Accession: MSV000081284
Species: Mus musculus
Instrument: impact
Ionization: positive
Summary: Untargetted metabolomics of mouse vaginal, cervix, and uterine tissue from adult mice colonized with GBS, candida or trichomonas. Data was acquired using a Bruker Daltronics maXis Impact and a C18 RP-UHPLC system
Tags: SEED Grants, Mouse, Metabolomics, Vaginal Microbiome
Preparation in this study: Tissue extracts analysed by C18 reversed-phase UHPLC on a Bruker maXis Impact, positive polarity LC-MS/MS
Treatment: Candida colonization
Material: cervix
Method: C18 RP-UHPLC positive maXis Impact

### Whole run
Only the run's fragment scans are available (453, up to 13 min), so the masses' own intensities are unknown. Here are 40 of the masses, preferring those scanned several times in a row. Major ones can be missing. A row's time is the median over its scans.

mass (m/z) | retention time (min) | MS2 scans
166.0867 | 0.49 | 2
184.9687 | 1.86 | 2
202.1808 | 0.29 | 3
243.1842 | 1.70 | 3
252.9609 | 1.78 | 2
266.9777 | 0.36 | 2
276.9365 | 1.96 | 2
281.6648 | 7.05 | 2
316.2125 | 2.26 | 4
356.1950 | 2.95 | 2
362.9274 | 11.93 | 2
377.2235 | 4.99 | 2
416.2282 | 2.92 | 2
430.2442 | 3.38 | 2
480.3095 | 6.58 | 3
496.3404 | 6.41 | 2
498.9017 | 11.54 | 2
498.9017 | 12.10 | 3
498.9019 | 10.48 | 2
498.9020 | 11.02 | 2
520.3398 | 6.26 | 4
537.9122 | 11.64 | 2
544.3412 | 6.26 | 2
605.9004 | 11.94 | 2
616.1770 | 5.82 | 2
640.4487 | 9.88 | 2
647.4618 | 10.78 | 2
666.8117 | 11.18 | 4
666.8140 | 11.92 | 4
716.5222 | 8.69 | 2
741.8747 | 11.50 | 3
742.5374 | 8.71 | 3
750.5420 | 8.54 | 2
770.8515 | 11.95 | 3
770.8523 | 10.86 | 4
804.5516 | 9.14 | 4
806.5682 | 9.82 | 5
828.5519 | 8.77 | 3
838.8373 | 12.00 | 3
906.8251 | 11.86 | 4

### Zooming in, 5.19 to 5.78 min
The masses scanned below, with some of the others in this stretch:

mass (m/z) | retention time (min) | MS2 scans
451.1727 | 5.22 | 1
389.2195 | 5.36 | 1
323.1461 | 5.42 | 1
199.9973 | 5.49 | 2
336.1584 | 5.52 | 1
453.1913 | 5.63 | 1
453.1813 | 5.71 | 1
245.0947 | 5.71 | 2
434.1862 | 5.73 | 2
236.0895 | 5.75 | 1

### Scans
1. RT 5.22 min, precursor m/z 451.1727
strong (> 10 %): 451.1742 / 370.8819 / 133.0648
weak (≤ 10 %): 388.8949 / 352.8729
Composition C24H28NaO7+; not identified further. This ion alone may not settle the call.

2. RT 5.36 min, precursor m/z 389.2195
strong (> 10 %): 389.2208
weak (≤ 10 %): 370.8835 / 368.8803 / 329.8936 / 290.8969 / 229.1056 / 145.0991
Best ion formula, uncertain: C23H30N2NaO2+. This scan alone may not settle the call.

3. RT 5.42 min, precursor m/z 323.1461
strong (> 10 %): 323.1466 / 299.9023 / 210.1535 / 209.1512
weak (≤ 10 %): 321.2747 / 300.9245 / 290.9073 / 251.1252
Best ion formula, uncertain: C15H24NaO6+. This scan alone may not settle the call.
Fragment ions:
m/z 209.1512 C11H22NaO2+
m/z 251.1252 C12H20NaO4+
m/z 323.1466 C15H24NaO6+ (precursor)

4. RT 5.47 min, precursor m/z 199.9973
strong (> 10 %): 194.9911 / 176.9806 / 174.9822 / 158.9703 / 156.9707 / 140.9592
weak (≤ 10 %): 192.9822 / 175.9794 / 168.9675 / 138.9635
Likely inorganic or metal-containing ion.

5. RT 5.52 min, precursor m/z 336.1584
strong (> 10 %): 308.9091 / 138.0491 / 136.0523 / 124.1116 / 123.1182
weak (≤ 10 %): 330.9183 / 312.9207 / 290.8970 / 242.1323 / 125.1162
Candidate ion formulas, none certain: C14H27NO6P+, score 0.13.

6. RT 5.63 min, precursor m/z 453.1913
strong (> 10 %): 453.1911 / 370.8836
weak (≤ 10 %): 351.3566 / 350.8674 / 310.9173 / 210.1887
Best ion formula, uncertain: C24H30NaO7+. This scan alone may not settle the call.

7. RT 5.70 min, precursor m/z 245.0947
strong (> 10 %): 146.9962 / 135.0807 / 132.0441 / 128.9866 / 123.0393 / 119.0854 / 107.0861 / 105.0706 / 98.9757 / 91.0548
Not annotated.

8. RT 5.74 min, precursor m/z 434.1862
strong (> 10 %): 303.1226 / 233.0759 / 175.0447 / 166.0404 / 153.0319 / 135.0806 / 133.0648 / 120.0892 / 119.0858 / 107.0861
Not annotated.

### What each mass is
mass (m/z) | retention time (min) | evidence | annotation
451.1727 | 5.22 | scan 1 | probably C24H28NaO7+
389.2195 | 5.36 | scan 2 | tentatively C23H30N2NaO2+
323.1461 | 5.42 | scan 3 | tentatively C15H24NaO6+
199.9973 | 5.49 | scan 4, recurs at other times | probably an inorganic or metal-containing ion (perhaps background, or a peak's tail)
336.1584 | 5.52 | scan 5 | unassigned
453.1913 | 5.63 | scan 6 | tentatively C24H30NaO7+
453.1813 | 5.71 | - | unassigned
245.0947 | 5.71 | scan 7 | unassigned
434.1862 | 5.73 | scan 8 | unassigned
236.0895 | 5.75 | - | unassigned